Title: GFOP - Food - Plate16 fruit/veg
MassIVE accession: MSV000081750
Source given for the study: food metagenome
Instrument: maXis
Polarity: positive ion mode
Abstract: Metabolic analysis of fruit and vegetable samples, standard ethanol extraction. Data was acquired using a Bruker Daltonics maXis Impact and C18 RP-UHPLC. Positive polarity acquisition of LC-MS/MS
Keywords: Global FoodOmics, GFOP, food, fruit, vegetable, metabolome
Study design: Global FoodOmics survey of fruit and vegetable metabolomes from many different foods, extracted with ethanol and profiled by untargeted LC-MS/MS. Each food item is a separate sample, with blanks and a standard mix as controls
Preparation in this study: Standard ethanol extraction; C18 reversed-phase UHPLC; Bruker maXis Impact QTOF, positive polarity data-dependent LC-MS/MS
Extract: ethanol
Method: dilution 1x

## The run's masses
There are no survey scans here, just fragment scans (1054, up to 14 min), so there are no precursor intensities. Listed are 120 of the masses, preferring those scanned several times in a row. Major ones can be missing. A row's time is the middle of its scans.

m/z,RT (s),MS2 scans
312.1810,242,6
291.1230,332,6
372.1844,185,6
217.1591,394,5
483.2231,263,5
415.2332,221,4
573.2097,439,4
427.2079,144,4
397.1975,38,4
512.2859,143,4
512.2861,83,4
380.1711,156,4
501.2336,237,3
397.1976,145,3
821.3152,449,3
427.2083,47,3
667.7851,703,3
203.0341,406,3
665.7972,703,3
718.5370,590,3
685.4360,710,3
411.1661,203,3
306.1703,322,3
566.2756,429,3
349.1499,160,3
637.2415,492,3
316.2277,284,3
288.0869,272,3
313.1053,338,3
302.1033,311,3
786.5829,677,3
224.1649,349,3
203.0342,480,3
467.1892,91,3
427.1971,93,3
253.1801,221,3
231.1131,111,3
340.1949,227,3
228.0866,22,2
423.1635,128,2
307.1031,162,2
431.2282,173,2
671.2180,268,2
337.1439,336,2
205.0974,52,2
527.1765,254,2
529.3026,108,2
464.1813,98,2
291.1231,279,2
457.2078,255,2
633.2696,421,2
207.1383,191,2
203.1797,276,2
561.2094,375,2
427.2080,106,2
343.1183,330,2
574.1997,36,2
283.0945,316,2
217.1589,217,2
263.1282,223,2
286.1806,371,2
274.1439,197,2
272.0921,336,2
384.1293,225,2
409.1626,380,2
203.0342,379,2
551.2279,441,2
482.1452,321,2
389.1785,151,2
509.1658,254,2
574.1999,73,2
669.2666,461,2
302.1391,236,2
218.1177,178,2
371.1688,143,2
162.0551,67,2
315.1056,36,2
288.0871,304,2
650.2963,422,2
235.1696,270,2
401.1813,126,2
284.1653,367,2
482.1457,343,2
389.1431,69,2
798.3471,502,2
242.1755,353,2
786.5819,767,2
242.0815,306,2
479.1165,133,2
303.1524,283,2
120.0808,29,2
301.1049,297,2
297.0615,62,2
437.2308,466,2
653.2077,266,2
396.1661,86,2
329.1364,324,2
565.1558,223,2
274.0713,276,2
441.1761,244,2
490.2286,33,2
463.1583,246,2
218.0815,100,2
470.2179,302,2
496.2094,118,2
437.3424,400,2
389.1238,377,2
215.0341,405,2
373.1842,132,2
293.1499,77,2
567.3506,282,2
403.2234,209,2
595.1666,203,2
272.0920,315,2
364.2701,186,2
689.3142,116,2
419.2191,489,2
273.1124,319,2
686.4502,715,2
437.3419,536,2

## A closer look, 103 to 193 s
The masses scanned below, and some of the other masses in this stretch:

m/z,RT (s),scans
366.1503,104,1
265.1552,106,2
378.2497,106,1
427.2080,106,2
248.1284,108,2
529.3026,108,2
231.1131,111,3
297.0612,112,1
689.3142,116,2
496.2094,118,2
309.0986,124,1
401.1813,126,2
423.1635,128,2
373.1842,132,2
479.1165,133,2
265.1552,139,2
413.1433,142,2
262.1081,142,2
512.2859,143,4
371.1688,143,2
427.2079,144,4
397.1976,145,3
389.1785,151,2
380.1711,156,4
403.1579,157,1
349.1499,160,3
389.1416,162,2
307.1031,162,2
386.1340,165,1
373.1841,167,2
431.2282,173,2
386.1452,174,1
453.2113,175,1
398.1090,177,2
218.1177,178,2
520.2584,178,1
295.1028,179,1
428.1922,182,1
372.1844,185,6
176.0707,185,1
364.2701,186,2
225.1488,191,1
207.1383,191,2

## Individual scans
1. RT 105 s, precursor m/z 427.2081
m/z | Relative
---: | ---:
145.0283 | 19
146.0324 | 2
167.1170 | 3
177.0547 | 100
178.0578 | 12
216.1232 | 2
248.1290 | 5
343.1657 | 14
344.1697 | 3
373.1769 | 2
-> Ion C20H31N2O8+, likely [M+H]+ of C20H30N2O8; structure open. Estimated probability 0.95. Class: Cinnamic acids and derivatives.
Ranked candidates for C20H30N2O8 [M+H]+:
0.21 COc1cc(C=CC(=O)NCCCCNCC(=O)C(O)C(O)C(O)CO)ccc1O (in silico)
0.79 something else
Peak assignments:
145.0283 C9H5O2+
177.0547 C10H9O3+
248.1290 C14H18NO3+
343.1657 C19H23N2O4+

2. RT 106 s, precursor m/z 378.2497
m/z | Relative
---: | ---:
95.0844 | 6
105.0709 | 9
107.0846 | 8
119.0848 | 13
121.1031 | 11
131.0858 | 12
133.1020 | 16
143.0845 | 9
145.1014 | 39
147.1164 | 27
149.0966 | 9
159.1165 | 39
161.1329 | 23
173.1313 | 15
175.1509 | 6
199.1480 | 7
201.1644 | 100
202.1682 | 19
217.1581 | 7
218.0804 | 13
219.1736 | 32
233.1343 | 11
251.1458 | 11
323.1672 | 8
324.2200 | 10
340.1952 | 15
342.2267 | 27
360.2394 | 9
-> Ion C18H36NO7+, likely [M+H]+ of C18H35NO7; structure open. This scan alone may not settle the call. Estimated probability 0.80.
Peak assignments:
107.0846 C8H11+
119.0848 C9H11+
131.0858 C10H11+
133.1020 C10H13+
143.0845 C11H11+
145.1014 C11H13+
147.1164 C11H15+
149.0966 C10H13O+
159.1165 C12H15+
161.1329 C12H17+
199.1480 C15H19+
201.1644 C15H21+
217.1581 C15H21O+
219.1736 C15H23O+
342.2267 C18H32NO5+ (2 H2O lost)
360.2394 C18H34NO6+ (H2O lost)

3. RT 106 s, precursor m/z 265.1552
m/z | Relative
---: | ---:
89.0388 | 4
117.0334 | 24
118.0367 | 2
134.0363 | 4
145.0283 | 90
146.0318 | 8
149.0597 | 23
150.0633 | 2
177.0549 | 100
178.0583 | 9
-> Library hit: Feruloylputrescine; C14H20N2O3; [M+H]+; COc1cc(C=CC(=O)NCCCCN)ccc1O.
Peak assignments:
89.0388 C7H5+
117.0334 C8H5O+
145.0283 C9H5O2+
149.0597 C9H9O2+ from *C=Cc1ccc(O)c(OC)c1
177.0549 C10H9O3+ feruloyl acylium

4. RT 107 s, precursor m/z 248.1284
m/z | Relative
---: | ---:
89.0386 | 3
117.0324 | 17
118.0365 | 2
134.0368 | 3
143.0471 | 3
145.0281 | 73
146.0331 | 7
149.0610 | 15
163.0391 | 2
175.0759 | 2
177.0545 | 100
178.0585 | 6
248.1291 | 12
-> The ion is C14H18NO3+. Estimated probability 1.00. Class: Cinnamic acids and derivatives.
Peak assignments:
145.0281 C9H5O2+
177.0545 C10H9O3+ (C4H9N lost)
248.1291 precursor

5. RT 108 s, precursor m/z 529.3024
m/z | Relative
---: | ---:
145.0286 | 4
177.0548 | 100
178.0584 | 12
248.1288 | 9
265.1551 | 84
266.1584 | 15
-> Elutes with scan 3, and together they fit one molecule, C14H20N2O3, as [M+H]+ there and [2M+H]+ here. So this ion is probably C28H41N4O6+.
Peak assignments:
177.0548 C10H9O3+
248.1288 C14H18NO3+
265.1551 C14H21N2O3+

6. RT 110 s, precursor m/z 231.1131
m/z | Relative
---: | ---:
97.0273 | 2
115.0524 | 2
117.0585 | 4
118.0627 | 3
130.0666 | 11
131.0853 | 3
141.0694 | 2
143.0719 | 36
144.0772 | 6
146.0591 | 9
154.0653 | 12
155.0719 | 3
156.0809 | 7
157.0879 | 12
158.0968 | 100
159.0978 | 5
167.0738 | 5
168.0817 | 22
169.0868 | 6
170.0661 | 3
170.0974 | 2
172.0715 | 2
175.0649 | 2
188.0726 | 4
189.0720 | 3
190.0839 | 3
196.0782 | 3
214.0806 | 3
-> Level 2: Tetrahydroharman-3-carboxylic acid | C13H14N2O2 | [M+H]+ | CC1NC(C(=O)O)Cc2c1[nH]c1ccccc21.
Peak assignments:
143.0719 C10H9N+•
146.0591 C9H8NO+ (C4H7NO lost)
154.0653 C11H8N+ (C2H7NO2 lost)
156.0809 C11H10N+ (C2H5NO2 lost)
157.0879 C11H11N+•
158.0968 C11H12N+ (C2H3NO2 lost)
168.0817 C12H10N+ (CH5NO2 lost)

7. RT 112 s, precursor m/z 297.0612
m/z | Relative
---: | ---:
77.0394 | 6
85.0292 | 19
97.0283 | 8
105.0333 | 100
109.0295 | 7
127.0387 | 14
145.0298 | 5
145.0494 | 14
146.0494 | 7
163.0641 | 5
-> By mass alone: 127.0387 C6H7O3+, 97.0283 C5H5O2+. Formula candidates: C10H13F3N2O3P+, score 0.11.

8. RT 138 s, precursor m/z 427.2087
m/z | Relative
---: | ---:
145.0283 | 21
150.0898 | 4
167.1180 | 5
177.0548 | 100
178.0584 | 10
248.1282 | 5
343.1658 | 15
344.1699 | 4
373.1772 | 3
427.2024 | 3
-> Ion C20H31N2O8+, likely [M+H]+ of C20H30N2O8; structure open. Estimated probability 0.95.
Ranked candidates for C20H30N2O8 [M+H]+:
0.21 COc1cc(C=CC(=O)NCCCCNCC(=O)C(O)C(O)C(O)CO)ccc1O (in silico)
0.79 something else
Peak assignments:
145.0283 C9H5O2+
167.1180 C9H15N2O+
177.0548 C10H9O3+
248.1282 C14H18NO3+
343.1658 C19H23N2O4+
427.2024 precursor

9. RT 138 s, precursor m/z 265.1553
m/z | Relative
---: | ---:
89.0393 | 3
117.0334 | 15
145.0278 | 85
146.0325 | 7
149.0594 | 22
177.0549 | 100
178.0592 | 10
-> [M+H]+ of Feruloylputrescine (C14H20N2O3); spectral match. COc1cc(C=CC(=O)NCCCCN)ccc1O.
Peak assignments:
89.0393 C7H5+
117.0334 C8H5O+
145.0278 C9H5O2+
149.0594 C9H9O2+ from *C=Cc1ccc(O)c(OC)c1
177.0549 C10H9O3+ feruloyl acylium

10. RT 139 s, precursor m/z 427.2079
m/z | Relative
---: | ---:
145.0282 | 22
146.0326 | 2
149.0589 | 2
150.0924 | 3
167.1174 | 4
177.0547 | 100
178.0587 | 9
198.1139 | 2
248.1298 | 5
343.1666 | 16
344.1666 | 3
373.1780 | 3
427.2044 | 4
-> Ion C20H31N2O8+, likely [M+H]+ of C20H30N2O8; structure open. Estimated probability 0.95. Class: Cinnamic acids and derivatives.
Ranked candidates for C20H30N2O8 [M+H]+:
0.21 COc1cc(C=CC(=O)NCCCCNCC(=O)C(O)C(O)C(O)CO)ccc1O (in silico)
0.79 something else
Peak assignments:
145.0282 C9H5O2+
177.0547 C10H9O3+
343.1666 C19H23N2O4+
427.2044 precursor

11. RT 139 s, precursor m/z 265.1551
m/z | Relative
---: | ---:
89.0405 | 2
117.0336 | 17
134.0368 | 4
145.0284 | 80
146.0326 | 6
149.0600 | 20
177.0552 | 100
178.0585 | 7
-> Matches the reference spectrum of Feruloylputrescine. Formula C14H20N2O3, ion [M+H]+, structure COc1cc(C=CC(=O)NCCCCN)ccc1O.
Peak assignments:
117.0336 C8H5O+
145.0284 C9H5O2+
149.0600 C9H9O2+ from *C=Cc1ccc(O)c(OC)c1
177.0552 C10H9O3+ feruloyl acylium

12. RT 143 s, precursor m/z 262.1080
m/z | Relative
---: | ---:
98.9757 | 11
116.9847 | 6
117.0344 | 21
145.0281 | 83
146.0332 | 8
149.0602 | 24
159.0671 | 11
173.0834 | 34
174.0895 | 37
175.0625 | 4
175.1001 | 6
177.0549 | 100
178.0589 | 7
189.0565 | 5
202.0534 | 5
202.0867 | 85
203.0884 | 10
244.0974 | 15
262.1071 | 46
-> Precursor loses H2O to 244.0974, C2H4O2 to 202.0867. Formula candidates: C14H16NO4+, score 0.96. If right, neutral C14H15NO4, [M+H]+. Under C14H16NO4+: assigned product ions: 244.0974 C14H14NO3+, 202.0867 C12H12NO2+, 177.0549 C10H9O3+, 149.0602 C9H9O2+, 145.0281 C9H5O2+, 117.0344 C8H5O+.

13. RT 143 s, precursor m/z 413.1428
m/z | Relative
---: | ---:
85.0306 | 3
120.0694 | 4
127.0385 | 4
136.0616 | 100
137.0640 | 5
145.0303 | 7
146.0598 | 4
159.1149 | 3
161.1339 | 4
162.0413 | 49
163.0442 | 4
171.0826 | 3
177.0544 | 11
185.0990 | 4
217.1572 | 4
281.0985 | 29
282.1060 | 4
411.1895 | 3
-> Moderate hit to N6-Threonylcarbamoyladenosine, CC(O)C(NC(=O)Nc1ncnc2c1ncn2C1OC(CO)C(O)C1O)C(=O)O; C15H20N6O8 as [M+H]+. The formula is firmer than the structure.
Peak assignments:
136.0616 C5H6N5+
162.0413 C6H4N5O+

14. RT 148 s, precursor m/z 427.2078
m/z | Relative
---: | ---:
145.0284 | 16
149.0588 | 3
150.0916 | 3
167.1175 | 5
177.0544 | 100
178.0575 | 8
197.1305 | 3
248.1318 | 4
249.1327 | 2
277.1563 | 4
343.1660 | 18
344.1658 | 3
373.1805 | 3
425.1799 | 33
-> Ion C20H31N2O8+, likely [M+H]+ of C20H30N2O8; structure open. Estimated probability 0.93. Class: Cinnamic acids and derivatives.
Ranked candidates for C20H30N2O8 [M+H]+:
0.21 COc1cc(C=CC(=O)NCCCCNCC(=O)C(O)C(O)C(O)CO)ccc1O (in silico)
0.79 something else
Peak assignments:
145.0284 C9H5O2+
167.1175 C9H15N2O+
177.0544 C10H9O3+
343.1660 C19H23N2O4+

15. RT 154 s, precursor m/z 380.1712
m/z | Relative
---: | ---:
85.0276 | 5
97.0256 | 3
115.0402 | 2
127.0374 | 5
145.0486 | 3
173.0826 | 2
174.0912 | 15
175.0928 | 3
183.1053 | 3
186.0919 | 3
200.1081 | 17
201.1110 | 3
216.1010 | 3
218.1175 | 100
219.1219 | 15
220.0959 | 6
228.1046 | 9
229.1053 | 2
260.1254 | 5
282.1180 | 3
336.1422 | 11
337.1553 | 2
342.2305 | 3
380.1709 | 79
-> Ion C19H26NO7+, likely [M+H]+ of C19H25NO7; structure open. Estimated probability 0.96.
Peak assignments:
85.0276 C4H5O2+
174.0912 C11H12NO+
218.1175 C13H16NO2+
220.0959 C12H14NO3+
380.1709 precursor

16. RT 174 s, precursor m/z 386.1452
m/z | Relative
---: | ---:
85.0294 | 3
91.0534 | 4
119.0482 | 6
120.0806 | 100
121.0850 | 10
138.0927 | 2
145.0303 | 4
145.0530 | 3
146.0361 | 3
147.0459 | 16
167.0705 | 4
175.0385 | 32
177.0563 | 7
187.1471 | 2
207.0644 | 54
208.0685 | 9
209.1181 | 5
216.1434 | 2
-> Ion formula probably C17H24NO9+. Estimated probability 0.60.
Peak assignments:
91.0534 C7H7+
119.0482 C8H7O+
120.0806 C8H10N+
175.0385 C10H7O3+
207.0644 C11H11O4+
209.1181 C12H17O3+

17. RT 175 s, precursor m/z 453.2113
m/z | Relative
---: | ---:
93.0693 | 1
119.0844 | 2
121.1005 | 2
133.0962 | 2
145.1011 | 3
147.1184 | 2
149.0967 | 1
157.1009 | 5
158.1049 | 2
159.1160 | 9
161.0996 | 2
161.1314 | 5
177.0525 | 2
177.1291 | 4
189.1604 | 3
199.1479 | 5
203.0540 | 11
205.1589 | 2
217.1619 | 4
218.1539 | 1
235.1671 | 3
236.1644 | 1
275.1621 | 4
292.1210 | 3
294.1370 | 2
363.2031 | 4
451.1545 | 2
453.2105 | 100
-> Ion C21H34NaO9+, likely [M+Na]+ of C21H34O9; structure open. This ion alone may not settle the call. Estimated probability 0.75.
Peak assignments:
93.0693 C7H9+
121.1005 C9H13+
145.1011 C11H13+
149.0967 C10H13O+
157.1009 C12H13+
159.1160 C12H15+
177.0525 C8H10NaO3+
199.1479 C15H19+
203.0540 C8H11O6+
205.1589 C14H21O+
235.1671 C13H24NaO2+
275.1621 C15H24NaO3+
453.2105 precursor

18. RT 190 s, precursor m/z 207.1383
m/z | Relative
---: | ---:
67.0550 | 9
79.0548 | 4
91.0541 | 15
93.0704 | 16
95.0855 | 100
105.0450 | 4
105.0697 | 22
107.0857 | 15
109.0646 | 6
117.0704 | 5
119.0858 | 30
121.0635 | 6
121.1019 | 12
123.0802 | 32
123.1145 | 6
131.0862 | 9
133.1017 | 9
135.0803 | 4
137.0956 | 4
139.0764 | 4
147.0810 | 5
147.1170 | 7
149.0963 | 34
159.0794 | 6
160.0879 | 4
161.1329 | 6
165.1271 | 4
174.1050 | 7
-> Ion C13H19O2+, likely [M+H]+ of C13H18O2; structure open. Estimated probability 0.82.
Ranked candidates for C13H18O2 [M+H]+:
0.06 4-Oxo-b-ionone, CC(=O)C=CC1=C(C)C(=O)CCC1(C)C
0.04 3,5,5-trimethyl-4-[(E)-3-oxobut-1-enyl]cyclohex-3-en-1-one, CC(=O)C=CC1=C(C)CC(=O)CC1(C)C
0.90 something else
Peak assignments:
67.0550 C5H7+
79.0548 C6H7+
91.0541 C7H7+
93.0704 C7H9+
95.0855 C7H11+
105.0697 C8H9+
107.0857 C8H11+
109.0646 C7H9O+ (C6H10O lost)
117.0704 C9H9+ (C4H10O2 lost)
119.0858 C9H11+ (C4H8O2 lost)
121.1019 C9H13+ (C4H6O2 lost)
123.0802 C8H11O+ (C5H8O lost)
131.0862 C10H11+ (C3H8O2 lost)
133.1017 C10H13+ (C3H6O2 lost)
137.0956 C9H13O+ (C4H6O lost)
147.0810 C10H11O+ (C3H8O lost)
147.1170 C11H15+ (C2H4O2 lost)
149.0963 C10H13O+ (C3H6O lost)
161.1329 C12H17+ (CH2O2 lost)

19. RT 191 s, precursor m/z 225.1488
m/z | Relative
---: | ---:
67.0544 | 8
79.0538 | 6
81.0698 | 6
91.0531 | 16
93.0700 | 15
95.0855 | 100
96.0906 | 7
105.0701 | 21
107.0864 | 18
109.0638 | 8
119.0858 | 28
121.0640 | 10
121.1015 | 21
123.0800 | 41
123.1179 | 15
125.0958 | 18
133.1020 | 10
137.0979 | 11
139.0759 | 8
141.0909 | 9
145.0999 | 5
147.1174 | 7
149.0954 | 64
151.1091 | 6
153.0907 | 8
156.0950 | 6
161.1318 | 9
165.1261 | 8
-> Ion C13H21O3+, likely [M+H]+ of C13H20O3; structure open. Estimated probability 0.89.
Peak assignments:
67.0544 C5H7+
79.0538 C6H7+
81.0698 C6H9+
93.0700 C7H9+
95.0855 C7H11+
105.0701 C8H9+
107.0864 C8H11+
109.0638 C7H9O+
119.0858 C9H11+
121.0640 C8H9O+
121.1015 C9H13+
123.0800 C8H11O+
125.0958 C8H13O+
133.1020 C10H13+ (C3H8O3 lost)
139.0759 C8H11O2+ (C5H10O lost)
141.0909 C8H13O2+ (C5H8O lost)
147.1174 C11H15+ (C2H6O3 lost)
149.0954 C10H13O+ (C3H8O2 lost)
153.0907 C9H13O2+ (C4H8O lost)
161.1318 C12H17+ (CH2O2 + H2O lost)

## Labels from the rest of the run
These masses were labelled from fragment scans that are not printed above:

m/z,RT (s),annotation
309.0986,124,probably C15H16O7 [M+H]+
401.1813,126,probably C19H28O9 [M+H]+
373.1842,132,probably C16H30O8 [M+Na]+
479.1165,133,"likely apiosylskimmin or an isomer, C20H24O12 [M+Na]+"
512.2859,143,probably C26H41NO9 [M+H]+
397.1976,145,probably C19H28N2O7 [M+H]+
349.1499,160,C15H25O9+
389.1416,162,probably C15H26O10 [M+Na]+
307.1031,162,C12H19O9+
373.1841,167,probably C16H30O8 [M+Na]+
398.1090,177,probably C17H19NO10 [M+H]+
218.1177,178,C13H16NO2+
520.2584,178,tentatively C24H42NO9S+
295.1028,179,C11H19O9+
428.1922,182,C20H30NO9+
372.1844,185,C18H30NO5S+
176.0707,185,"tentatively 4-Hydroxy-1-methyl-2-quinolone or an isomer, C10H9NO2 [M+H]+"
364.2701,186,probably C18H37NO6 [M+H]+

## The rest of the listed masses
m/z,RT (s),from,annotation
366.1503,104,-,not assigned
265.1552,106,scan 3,"putatively Feruloylputrescine, C14H20N2O3 [M+H]+"
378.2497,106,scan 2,probably C18H35NO7 [M+H]+
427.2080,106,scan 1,probably C20H30N2O8 [M+H]+
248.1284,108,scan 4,C14H18NO3+
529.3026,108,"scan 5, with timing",probably [2M+H]+ of the molecule that gives 265.1552 (putatively Feruloylputrescine)
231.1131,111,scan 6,"putatively Tetrahydroharman-3-carboxylic acid, C13H14N2O2 [M+H]+"
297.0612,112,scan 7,not assigned
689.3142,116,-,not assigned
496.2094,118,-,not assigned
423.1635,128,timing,probably [M+Na]+ of the molecule that gives 401.1813 (C19H28O9)
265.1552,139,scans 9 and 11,"putatively Feruloylputrescine, C14H20N2O3 [M+H]+"
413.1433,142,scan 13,"tentatively N6-Threonylcarbamoyladenosine or an isomer, C15H20N6O8 [M+H]+"
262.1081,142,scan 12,not assigned
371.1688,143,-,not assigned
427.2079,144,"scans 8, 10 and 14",probably C20H30N2O8 [M+H]+
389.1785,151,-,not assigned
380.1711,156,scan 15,probably C19H25NO7 [M+H]+
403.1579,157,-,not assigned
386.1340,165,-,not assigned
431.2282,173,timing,probably [M+H]+ of the molecule that gives 453.2113 (C21H34O9)
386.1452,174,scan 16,tentatively C17H24NO9+
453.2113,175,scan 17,probably C21H34O9 [M+Na]+
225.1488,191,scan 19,probably C13H20O3 [M+H]+
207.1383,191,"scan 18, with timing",probably [M+H-H2O]+ of the molecule that gives 225.1488 (C13H20O3)

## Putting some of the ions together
- At 106 s, 2 masses probably come from one molecule, putatively Feruloylputrescine (C14H20N2O3): 265.1552 [M+H]+ and 529.3026 [2M+H]+.
- At 126 s, 2 masses probably come from one molecule, C19H28O9: 401.1813 [M+H]+ and 423.1635 [M+Na]+.
- At 175 s, 2 masses probably come from one molecule, C21H34O9: 453.2113 [M+Na]+ and 431.2282 [M+H]+.
- At 191 s, 2 masses probably come from one molecule, C13H20O3: 225.1488 [M+H]+ and 207.1383 [M+H-H2O]+.